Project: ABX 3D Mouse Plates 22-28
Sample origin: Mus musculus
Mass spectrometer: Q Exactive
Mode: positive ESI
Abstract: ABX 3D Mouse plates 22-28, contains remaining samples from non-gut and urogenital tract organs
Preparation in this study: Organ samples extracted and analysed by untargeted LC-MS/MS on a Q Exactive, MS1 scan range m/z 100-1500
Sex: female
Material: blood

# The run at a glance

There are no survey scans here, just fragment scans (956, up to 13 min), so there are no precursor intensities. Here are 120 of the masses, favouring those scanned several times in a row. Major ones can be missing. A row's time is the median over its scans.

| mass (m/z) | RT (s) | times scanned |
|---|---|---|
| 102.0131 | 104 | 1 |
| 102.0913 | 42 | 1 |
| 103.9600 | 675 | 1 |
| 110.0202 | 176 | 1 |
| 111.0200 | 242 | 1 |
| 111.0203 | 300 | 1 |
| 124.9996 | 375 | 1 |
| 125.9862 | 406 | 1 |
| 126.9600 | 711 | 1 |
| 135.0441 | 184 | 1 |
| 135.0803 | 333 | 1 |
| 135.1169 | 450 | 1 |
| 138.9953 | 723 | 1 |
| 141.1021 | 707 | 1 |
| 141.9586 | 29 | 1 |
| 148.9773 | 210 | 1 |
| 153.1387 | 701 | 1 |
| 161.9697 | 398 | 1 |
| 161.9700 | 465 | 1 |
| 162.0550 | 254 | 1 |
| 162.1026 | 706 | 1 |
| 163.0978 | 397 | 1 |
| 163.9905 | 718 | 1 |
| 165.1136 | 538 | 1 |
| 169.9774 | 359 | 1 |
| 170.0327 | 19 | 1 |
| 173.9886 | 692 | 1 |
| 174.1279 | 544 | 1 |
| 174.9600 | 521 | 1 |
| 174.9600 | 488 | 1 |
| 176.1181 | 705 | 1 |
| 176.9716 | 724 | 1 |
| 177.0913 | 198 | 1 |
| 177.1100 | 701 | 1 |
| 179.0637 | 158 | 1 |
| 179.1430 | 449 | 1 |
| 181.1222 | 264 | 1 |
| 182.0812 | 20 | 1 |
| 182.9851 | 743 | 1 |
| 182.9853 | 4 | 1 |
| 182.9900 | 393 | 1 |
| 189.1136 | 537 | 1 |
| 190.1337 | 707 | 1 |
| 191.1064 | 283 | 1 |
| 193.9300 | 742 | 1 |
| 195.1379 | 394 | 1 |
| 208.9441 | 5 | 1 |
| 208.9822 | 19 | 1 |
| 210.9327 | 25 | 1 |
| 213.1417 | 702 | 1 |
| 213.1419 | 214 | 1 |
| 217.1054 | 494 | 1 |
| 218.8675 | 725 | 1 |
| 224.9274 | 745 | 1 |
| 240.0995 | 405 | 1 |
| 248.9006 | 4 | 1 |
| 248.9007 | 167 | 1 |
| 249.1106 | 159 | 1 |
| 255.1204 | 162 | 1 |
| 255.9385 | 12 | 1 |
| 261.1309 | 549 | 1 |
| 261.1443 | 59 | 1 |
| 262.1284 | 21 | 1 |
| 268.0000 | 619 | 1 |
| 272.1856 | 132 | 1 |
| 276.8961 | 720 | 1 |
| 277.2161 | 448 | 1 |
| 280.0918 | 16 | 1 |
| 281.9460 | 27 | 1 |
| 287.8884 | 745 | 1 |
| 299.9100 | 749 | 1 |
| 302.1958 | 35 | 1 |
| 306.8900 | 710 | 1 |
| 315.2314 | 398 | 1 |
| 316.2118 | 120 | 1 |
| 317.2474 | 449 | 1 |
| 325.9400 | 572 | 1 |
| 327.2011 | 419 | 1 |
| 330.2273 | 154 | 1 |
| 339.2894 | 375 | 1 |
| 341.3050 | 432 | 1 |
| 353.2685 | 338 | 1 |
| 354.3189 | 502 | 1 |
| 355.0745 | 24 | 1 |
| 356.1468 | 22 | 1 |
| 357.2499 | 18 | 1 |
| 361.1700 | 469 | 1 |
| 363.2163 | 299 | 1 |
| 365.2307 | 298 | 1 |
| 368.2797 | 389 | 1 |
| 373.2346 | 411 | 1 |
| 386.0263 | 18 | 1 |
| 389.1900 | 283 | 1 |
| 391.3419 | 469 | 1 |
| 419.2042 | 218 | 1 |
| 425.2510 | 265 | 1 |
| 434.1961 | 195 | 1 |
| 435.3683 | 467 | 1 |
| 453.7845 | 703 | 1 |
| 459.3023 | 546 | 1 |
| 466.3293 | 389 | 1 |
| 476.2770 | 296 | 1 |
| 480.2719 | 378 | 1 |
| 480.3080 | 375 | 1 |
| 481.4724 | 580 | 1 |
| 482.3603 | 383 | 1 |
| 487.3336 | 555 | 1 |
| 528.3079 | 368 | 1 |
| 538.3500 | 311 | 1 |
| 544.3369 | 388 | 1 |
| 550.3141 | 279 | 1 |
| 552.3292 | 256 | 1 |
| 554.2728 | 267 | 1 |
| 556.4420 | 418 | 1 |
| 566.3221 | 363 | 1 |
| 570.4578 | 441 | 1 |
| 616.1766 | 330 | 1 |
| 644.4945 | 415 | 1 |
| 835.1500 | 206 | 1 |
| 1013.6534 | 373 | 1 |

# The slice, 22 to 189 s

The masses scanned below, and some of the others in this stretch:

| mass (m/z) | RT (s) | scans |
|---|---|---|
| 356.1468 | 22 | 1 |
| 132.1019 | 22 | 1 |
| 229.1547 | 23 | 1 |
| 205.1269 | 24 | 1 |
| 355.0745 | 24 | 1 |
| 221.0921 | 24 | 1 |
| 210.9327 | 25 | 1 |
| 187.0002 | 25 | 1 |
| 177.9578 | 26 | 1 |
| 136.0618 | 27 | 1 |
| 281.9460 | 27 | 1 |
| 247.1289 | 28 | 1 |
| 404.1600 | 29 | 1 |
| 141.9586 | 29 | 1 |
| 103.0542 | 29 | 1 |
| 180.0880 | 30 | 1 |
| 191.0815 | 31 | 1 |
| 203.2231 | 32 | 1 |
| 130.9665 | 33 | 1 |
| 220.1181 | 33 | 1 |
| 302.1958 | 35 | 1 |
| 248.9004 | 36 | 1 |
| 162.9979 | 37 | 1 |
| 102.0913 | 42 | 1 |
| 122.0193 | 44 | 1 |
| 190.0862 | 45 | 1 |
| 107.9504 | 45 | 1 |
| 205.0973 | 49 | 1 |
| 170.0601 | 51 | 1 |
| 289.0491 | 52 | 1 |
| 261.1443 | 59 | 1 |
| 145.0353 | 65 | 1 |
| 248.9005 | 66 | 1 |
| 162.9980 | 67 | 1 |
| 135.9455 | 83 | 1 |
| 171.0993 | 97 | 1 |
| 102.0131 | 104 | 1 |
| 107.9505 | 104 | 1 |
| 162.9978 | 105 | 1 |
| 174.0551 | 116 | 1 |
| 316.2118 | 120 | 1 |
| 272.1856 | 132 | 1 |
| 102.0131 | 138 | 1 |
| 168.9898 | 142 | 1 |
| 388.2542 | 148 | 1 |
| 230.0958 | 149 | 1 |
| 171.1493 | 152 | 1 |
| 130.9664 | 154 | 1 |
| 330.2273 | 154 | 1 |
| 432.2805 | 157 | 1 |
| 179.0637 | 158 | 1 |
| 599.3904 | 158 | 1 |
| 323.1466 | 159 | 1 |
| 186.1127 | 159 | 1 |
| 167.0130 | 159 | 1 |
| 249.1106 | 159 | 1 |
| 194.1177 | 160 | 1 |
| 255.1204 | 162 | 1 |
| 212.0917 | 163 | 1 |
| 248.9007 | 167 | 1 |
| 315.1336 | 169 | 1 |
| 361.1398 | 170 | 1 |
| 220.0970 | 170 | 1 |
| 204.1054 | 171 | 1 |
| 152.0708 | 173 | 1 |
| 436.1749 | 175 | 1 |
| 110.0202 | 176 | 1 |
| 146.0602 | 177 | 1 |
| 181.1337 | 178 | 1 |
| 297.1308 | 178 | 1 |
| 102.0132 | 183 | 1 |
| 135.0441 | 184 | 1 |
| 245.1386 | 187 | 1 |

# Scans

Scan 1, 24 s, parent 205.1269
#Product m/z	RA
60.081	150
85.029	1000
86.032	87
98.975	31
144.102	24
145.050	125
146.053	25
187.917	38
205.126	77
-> Unknown.

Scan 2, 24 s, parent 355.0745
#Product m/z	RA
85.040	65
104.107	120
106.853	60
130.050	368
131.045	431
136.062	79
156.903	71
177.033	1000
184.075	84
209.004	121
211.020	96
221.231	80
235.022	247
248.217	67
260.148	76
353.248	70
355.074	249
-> [M+H]+ of C10H18N4O6S2; probably Cys-Gly disulfide, NC(CSSCC(N)C(=O)NCC(=O)O)C(=O)NCC(=O)O or a near isomer. Confidence 0.71. Likely class: Carboxylic acids and derivatives.
Peaks:
  m/z 85.040 C3H5N2O+
  m/z 104.107 C5H14NO+
  m/z 130.050 C5H8NO3+
  m/z 131.045 C4H7N2O3+
  m/z 177.033 C5H9N2O3S+
  m/z 184.075 C4H14N3O3S+
  m/z 209.004 C5H9N2O3S2+
  m/z 235.022 C7H11N2O3S2+
  m/z 355.074 C10H19N4O6S2+ (precursor)

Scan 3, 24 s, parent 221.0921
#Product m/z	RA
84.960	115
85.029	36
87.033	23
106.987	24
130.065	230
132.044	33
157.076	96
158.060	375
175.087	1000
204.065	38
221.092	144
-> [M+H]+ of C11H12N2O3; best candidate, uncertain: Oxindolylalanine, NC(CC1C(=O)Nc2ccccc21)C(=O)O. Confidence 0.64. Likely class: Indoles and derivatives.
Peaks:
  m/z 130.065 C9H8N+ (C2H5NO3 lost)
  m/z 157.076 C10H9N2+ (CH2O2 + H2O lost)
  m/z 158.060 C10H8NO+ (CH5NO2 lost)
  m/z 175.087 C10H11N2O+ (CH2O2 lost)
  m/z 221.092 C11H13N2O3+ (precursor)
Candidates for C11H12N2O3 [M+H]+, with the chance of each:
  Oxindolylalanine, NC(CC1C(=O)Nc2ccccc21)C(=O)O: 64%
  O=C(O)C1CC2c3ccccc3NOC2N1: 4%
  2-(3-amino-2-oxo-3,4-dihydro-1H-quinolin-4-yl)acetic acid, NC1C(=O)Nc2ccccc2C1CC(=O)O: 4%
  O=C(O)C1CC2(O)c3ccccc3NC2N1: 3%
  something else: 25%

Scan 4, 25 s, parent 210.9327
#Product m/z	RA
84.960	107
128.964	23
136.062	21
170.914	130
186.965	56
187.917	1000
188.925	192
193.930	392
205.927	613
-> Reads as inorganic or metal-containing ion. Confidence 0.80.

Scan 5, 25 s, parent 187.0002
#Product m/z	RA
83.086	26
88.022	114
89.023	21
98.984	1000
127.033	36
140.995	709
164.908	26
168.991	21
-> Likely 3-phosphoglyceric acid, O=C(O)C(O)COP(=O)(O)O (C3H7O7P, [M+H]+). Confidence 0.72. Likely class: Organooxygen compounds.
Peaks:
  m/z 98.984 H4O4P+ (C3H4O3 lost)
  m/z 140.995 C2H6O5P+ (CH2O2 lost)
Candidates for C3H7O7P [M+H]+, with the chance of each:
  3-phosphoglyceric acid, O=C(O)C(O)COP(=O)(O)O: 72%
  2-phosphoglyceric acid, O=C(O)C(CO)OP(=O)(O)O: 7%
  something else: 21%

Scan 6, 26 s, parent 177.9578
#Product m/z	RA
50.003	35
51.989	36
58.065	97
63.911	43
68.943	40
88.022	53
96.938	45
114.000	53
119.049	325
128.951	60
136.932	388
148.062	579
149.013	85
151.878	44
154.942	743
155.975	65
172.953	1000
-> Reads as inorganic or metal-containing ion. Confidence 0.80.

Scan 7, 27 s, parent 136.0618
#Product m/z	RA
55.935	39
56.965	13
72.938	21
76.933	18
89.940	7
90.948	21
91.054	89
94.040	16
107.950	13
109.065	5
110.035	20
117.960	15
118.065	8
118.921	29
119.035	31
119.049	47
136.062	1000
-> Ion formula probably C5H6N5+.

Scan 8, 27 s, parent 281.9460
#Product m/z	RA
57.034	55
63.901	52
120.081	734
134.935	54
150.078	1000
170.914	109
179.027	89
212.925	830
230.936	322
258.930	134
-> Reads as inorganic or metal-containing ion. This scan alone may not settle the call. Confidence 0.78.

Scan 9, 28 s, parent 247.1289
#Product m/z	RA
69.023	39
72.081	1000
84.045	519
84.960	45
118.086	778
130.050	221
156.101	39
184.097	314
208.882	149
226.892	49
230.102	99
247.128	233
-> Likely gamma-glutamylvaline, CC(C)C(NC(=O)CCC(N)C(=O)O)C(=O)O (C10H18N2O5, [M+H]+). Confidence 0.70. Likely class: Carboxylic acids and derivatives.
Peaks:
  m/z 72.081 C4H10N+ valine immonium
  m/z 84.045 C4H6NO+
  m/z 118.086 C5H12NO2+ from *NC(C(=O)O)C(C)C
  m/z 130.050 C5H8NO3+ from *C(=O)CCC(N)C(=O)O
  m/z 184.097 C9H14NO3+ (CH5NO2 lost)
  m/z 230.102 C10H16NO5+ (NH3 lost)
  m/z 247.128 C10H19N2O5+ (precursor)
Candidates for C10H18N2O5 [M+H]+, with the chance of each:
  gamma-glutamylvaline, CC(C)C(NC(=O)CCC(N)C(=O)O)C(=O)O: 70%
  2-amino-5-[[(1S)-1-carboxybutyl]amino]-5-oxopentanoic acid, CCCC(NC(=O)CCC(N)C(=O)O)C(=O)O: 4%
  something else: 26%

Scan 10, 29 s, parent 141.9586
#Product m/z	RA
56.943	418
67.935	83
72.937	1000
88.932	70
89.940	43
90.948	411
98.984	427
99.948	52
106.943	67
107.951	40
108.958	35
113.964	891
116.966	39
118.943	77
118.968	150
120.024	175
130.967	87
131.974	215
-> Reads as inorganic or metal-containing ion. Confidence 0.80.

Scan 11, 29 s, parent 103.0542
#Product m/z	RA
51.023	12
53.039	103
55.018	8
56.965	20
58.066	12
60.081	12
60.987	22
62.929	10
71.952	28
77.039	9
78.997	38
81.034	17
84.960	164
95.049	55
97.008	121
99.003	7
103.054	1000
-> Composition C8H7+; not identified further. This scan alone may not settle the call.

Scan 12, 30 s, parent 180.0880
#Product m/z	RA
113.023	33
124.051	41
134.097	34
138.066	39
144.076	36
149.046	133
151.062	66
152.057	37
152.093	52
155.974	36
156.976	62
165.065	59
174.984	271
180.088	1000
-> Ion formula probably C7H10N5O+.

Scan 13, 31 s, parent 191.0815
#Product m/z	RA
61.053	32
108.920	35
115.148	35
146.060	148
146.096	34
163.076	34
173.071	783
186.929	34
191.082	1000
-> C10H11N2O2+; most likely C10H10N2O2 as [M+H]+. No structure assigned. Confidence 0.96.
Peaks:
  m/z 146.060 C9H8NO+ (CH3NO lost)
  m/z 173.071 C10H9N2O+ (H2O lost)
  m/z 191.082 C10H11N2O2+ (precursor)
Candidates for C10H10N2O2 [M+H]+, with the chance of each:
  Procodazole, O=C(O)CCc1nc2ccccc2[nH]1: 14%
  something else: 86%

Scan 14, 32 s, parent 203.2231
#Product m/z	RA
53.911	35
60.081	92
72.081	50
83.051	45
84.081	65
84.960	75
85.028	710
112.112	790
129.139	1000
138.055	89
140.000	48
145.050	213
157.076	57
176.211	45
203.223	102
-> Best structure, with high confidence: Spermine, NCCCNCCCCNCCCN (C10H26N4, [M+H]+). Some main peaks are unassigned, so the spectrum may be mixed.

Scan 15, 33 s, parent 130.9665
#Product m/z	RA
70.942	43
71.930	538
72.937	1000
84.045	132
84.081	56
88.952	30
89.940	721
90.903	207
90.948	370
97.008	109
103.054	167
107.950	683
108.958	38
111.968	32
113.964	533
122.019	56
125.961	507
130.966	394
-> Likely iron adduct ion: FeC2H5NO2+. Confidence 0.97.

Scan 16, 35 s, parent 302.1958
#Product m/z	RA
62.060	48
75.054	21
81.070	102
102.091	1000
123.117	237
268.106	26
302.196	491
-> [M+H]+ of C15H27NO5; best candidate, uncertain: CC1(C)CC(OC(=O)CCC(=O)O)CC(C)(C)N1CCO. Confidence 0.64.
Peaks:
  m/z 62.060 C2H8NO+
  m/z 81.070 C6H9+
  m/z 102.091 C5H12NO+
  m/z 123.117 C9H15+
  m/z 302.196 C15H28NO5+ (precursor)
Candidates for C15H27NO5 [M+H]+, with the chance of each:
  CC1(C)CC(OC(=O)CCC(=O)O)CC(C)(C)N1CCO: 64%
  CC1(C)CC(O)CC(C)(C)N1CCOC(=O)CCC(=O)O: 5%
  CCON1C(C)(C)CC(OC(=O)CCC(=O)O)CC1(C)C: 4%
  CC(O)N1C(C)(C)CC(OC(=O)CCC(=O)O)CC1(C)C: 3%
  something else: 24%

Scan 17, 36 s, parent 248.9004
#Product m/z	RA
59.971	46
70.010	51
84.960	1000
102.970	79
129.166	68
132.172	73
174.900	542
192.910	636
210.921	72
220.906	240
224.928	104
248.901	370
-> Reads as inorganic or metal-containing ion. Confidence 0.80.

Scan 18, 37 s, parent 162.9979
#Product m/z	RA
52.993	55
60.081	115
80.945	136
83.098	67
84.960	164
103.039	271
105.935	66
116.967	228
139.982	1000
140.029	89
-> Reads as inorganic or metal-containing ion. Confidence 0.80.

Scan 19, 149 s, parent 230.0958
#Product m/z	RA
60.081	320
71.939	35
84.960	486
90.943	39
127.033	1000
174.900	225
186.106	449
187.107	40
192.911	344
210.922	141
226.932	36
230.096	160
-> Composition C9H16N3O2S+; not identified further. Confidence 1.00. Likely class: Carboxylic acids and derivatives.
Peaks:
  m/z 60.081 C3H10N+
  m/z 127.033 C5H7N2S+
  m/z 186.106 C8H16N3S+ (CO2 lost)
  m/z 230.096 C9H16N3O2S+ (precursor)

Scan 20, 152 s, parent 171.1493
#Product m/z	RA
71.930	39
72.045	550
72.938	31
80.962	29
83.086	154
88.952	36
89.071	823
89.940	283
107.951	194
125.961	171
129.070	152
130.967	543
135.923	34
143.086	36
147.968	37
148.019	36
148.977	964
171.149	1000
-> Ion formula probably C9H19N2O+.

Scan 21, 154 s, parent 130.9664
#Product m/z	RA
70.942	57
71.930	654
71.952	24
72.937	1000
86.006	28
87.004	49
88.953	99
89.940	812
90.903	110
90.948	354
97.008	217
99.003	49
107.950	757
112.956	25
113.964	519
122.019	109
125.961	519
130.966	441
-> Reads as inorganic or metal-containing ion. Confidence 0.80.

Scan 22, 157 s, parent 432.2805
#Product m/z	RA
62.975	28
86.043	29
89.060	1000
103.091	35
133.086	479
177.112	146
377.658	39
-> Likely Nonaethylene glycol, OCCOCCOCCOCCOCCOCCOCCOCCOCCO (C18H38O10, [M+NH4]+). Confidence 0.86. Likely class: Organooxygen compounds.
Peaks:
  m/z 89.060 C4H9O2+ from *CCOCCO
  m/z 133.086 C6H13O3+ from *CCOCCOCCO
  m/z 177.112 C8H17O4+ from *CCOCCOCCOCCO
Candidates for C18H38O10 [M+NH4]+, with the chance of each:
  Nonaethylene glycol, OCCOCCOCCOCCOCCOCCOCCOCCOCCO: 86%
  something else: 14%

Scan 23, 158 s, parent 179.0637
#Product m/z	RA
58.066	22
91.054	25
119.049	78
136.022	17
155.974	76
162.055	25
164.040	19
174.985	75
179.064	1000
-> Ion formula probably C9H11N2S+. This spectrum alone may not be enough to confirm it.

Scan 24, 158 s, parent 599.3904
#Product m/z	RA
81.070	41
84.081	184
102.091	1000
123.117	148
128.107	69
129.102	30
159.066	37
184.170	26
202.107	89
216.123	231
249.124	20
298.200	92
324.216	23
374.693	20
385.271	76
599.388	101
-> Small ions: 128.107 C7H14NO+, 123.117 C9H15+, 102.091 C5H12NO+, 84.081 C5H10N+. Ranked ion formulas (unconfirmed): C31H55N2O9+, score 0.40.

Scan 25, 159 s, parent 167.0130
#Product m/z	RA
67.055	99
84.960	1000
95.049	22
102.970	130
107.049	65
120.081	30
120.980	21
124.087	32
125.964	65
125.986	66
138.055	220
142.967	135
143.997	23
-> Likely calcium adduct ion: CaC5H7N2O2+. Confidence 0.86.

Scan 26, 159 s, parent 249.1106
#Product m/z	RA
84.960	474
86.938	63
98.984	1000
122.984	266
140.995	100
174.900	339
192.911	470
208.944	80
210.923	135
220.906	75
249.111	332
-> Reads as inorganic or metal-containing ion. This scan alone may not settle the call. Confidence 0.76.

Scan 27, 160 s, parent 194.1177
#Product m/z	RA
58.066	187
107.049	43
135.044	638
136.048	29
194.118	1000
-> [M]+ of C11H16NO2; best candidate, uncertain: (4-carboxyphenyl)methyl-trimethylazanium, C[N+](C)(C)Cc1ccc(C(=O)O)cc1. Confidence 0.58.
Peaks:
  m/z 58.066 C3H8N+
  m/z 107.049 C7H7O+ (C4H9NO lost)
  m/z 135.044 C8H7O2+ (C3H9N lost)
  m/z 194.118 C11H16NO2+ (precursor)
Candidates for C11H16NO2 [M]+, with the chance of each:
  (4-carboxyphenyl)methyl-trimethylazanium, C[N+](C)(C)Cc1ccc(C(=O)O)cc1: 58%
  (3-carboxyphenyl)methyl-trimethylazanium, C[N+](C)(C)Cc1cccc(C(=O)O)c1: 6%
  something else: 36%

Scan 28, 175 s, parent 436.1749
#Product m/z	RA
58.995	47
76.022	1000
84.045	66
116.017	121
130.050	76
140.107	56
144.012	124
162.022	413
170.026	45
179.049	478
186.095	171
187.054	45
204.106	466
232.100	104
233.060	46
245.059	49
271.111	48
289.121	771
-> C17H30N3O8S+; most likely C17H29N3O8S as [M+H]+. No structure assigned. Confidence 0.95. Likely class: Carboxylic acids and derivatives.
Peaks:
  m/z 58.995 C2H3S+
  m/z 76.022 C2H6NS+
  m/z 84.045 C4H6NO+
  m/z 116.017 C4H6NOS+
  m/z 130.050 C5H8NO3+
  m/z 140.107 C8H14NO+
  m/z 144.012 C5H6NO2S+
  m/z 162.022 C5H8NO3S+
  m/z 186.095 C9H16NOS+
  m/z 204.106 C9H18NO2S+
  m/z 232.100 C10H18NO3S+
  m/z 245.059 C9H13N2O4S+
  m/z 271.111 C12H19N2O3S+
  m/z 289.121 C12H21N2O4S+

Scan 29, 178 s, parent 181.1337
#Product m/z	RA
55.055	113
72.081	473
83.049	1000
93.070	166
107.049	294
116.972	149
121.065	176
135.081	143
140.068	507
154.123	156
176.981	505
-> Composition C10H17N2O+; not identified further. Confidence 1.00.
Peaks:
  m/z 55.055 C4H7+
  m/z 72.081 C4H10N+
  m/z 83.049 C5H7O+ (C5H10N2 lost)
  m/z 93.070 C7H9+ (C3H8N2O lost)
  m/z 107.049 C7H7O+ (C3H10N2 lost)
  m/z 121.065 C8H9O+ (C2H8N2 lost)
  m/z 135.081 C9H11O+ (CH6N2 lost)
  m/z 154.123 C9H16NO+ (HCN lost)

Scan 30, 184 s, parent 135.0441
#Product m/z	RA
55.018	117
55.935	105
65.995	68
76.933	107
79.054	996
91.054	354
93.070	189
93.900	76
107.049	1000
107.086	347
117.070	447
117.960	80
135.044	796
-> Composition C8H7O2+; not identified further. Confidence 1.00.
Peaks:
  m/z 55.018 C3H3O+ (C5H4O lost)
  m/z 79.054 C6H7+ (C2O2 lost)
  m/z 91.054 C7H7+ (CO2 lost)
  m/z 107.049 C7H7O+ (CO lost)
  m/z 135.044 C8H7O2+ (precursor)
Candidates, with the chance of each:
  Phthalide, O=C1OCc2ccccc21 as [M+H]+: 21%
  Vanillin, COc1cc(C=O)ccc1O as [M+H-H2O]+: 6%
  6-Methylsalicylic acid, Cc1cccc(O)c1C(=O)O as [M+H-H2O]+: 4%
  3H-cyclopenta[c]pyran-1-one, O=C1OCC=C2C=CC=C12 as [M+H]+: 4%
  Mandelic acid, O=C(O)C(O)c1ccccc1 as [M+H-H2O]+: 3%
  something else: 62%

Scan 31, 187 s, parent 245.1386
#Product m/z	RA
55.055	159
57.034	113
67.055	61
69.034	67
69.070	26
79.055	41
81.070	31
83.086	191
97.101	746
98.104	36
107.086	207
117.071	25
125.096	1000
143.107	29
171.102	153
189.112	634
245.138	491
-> Composition C12H21O5+; not identified further. Confidence 1.00.
Peaks:
  m/z 55.055 C4H7+
  m/z 57.034 C3H5O+
  m/z 67.055 C5H7+
  m/z 69.034 C4H5O+
  m/z 79.055 C6H7+
  m/z 83.086 C6H11+
  m/z 97.101 C7H13+
  m/z 107.086 C8H11+
  m/z 125.096 C8H13O+
  m/z 171.102 C9H15O3+ (C3H6O2 lost)
  m/z 189.112 C9H17O4+ (C3H4O lost)
  m/z 245.138 C12H21O5+ (precursor)

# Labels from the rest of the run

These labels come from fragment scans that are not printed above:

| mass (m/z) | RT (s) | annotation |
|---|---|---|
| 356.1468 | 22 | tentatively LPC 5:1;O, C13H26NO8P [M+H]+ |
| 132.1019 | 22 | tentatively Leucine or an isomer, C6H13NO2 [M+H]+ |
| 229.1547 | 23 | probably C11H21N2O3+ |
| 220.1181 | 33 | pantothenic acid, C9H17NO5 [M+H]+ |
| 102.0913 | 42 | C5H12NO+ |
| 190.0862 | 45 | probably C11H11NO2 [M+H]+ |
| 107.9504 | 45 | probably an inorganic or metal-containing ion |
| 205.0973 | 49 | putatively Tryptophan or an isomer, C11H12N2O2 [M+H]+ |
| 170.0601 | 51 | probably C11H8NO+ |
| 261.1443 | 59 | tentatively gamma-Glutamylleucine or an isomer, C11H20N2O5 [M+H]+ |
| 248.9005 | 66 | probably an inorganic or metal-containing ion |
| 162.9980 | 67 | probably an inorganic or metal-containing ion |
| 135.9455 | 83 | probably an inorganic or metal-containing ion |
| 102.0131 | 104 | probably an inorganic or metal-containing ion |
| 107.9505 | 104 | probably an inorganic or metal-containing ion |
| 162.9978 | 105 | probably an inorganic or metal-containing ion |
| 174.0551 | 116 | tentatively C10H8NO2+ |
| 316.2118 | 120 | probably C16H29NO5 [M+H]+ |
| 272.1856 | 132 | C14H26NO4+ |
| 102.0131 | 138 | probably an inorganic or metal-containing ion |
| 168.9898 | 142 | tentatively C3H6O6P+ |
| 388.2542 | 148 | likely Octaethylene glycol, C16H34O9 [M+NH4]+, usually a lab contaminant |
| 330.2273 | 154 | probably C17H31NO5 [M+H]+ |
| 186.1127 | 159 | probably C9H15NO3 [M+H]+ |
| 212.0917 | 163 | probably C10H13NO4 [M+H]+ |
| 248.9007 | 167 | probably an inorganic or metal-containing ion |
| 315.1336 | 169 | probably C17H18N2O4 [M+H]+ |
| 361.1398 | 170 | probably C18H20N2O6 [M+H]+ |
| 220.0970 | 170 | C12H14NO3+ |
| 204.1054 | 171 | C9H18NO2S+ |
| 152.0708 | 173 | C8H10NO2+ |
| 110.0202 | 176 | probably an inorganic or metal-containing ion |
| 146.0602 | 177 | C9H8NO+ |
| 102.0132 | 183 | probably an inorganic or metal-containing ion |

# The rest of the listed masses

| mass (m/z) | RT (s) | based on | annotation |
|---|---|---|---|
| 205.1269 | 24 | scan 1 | not assigned |
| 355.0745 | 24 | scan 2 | likely Cys-Gly disulfide or an isomer, C10H18N4O6S2 [M+H]+ |
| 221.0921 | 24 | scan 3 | tentatively Oxindolylalanine, C11H12N2O3 [M+H]+ |
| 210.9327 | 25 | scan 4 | probably an inorganic or metal-containing ion |
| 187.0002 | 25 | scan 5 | likely 3-phosphoglyceric acid, C3H7O7P [M+H]+ |
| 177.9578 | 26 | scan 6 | probably an inorganic or metal-containing ion |
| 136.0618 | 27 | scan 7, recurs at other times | tentatively C5H6N5+ (perhaps background, or a peak's tail) |
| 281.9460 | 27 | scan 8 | probably an inorganic or metal-containing ion |
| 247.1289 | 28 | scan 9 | likely gamma-glutamylvaline, C10H18N2O5 [M+H]+ |
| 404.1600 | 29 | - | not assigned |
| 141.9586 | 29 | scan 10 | probably an inorganic or metal-containing ion |
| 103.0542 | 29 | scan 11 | probably C8H7+ |
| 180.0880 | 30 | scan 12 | tentatively C7H10N5O+ |
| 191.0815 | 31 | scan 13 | probably C10H10N2O2 [M+H]+ |
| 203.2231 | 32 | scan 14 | likely Spermine, C10H26N4 [M+H]+ (the spectrum may be mixed) |
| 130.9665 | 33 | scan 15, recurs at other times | probably an iron adduct ion (perhaps background, or a peak's tail) |
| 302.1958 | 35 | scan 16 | tentatively CC1(C)CC(OC(=O)CCC(=O)O)CC(C)(C)N1CCO, C15H27NO5 [M+H]+, usually a lab contaminant |
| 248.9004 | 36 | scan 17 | probably an inorganic or metal-containing ion |
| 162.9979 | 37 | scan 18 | probably an inorganic or metal-containing ion |
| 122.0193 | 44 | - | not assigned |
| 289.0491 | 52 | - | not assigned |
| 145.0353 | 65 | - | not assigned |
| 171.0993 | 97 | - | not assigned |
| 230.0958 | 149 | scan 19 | C9H16N3O2S+ |
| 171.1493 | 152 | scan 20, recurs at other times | tentatively C9H19N2O+ (perhaps background, or a peak's tail) |
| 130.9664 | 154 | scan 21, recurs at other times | probably an inorganic or metal-containing ion (perhaps background, or a peak's tail) |
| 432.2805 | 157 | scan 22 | likely Nonaethylene glycol, C18H38O10 [M+NH4]+, usually a lab contaminant |
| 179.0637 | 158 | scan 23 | tentatively C9H11N2S+ |
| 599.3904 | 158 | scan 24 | not assigned |
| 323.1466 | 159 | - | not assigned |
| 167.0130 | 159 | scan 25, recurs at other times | probably a calcium adduct ion (perhaps background, or a peak's tail) |
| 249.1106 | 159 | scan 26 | probably an inorganic or metal-containing ion |
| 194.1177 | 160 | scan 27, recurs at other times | tentatively (4-carboxyphenyl)methyl-trimethylazanium, C11H16NO2 [M]+, usually a lab contaminant (perhaps background, or a peak's tail) |
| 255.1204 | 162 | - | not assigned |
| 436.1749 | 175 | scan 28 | probably C17H29N3O8S [M+H]+ |
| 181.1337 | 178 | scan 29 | C10H17N2O+ |
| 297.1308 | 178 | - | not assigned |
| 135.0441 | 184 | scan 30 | C8H7O2+ |
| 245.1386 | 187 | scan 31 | C12H21O5+ |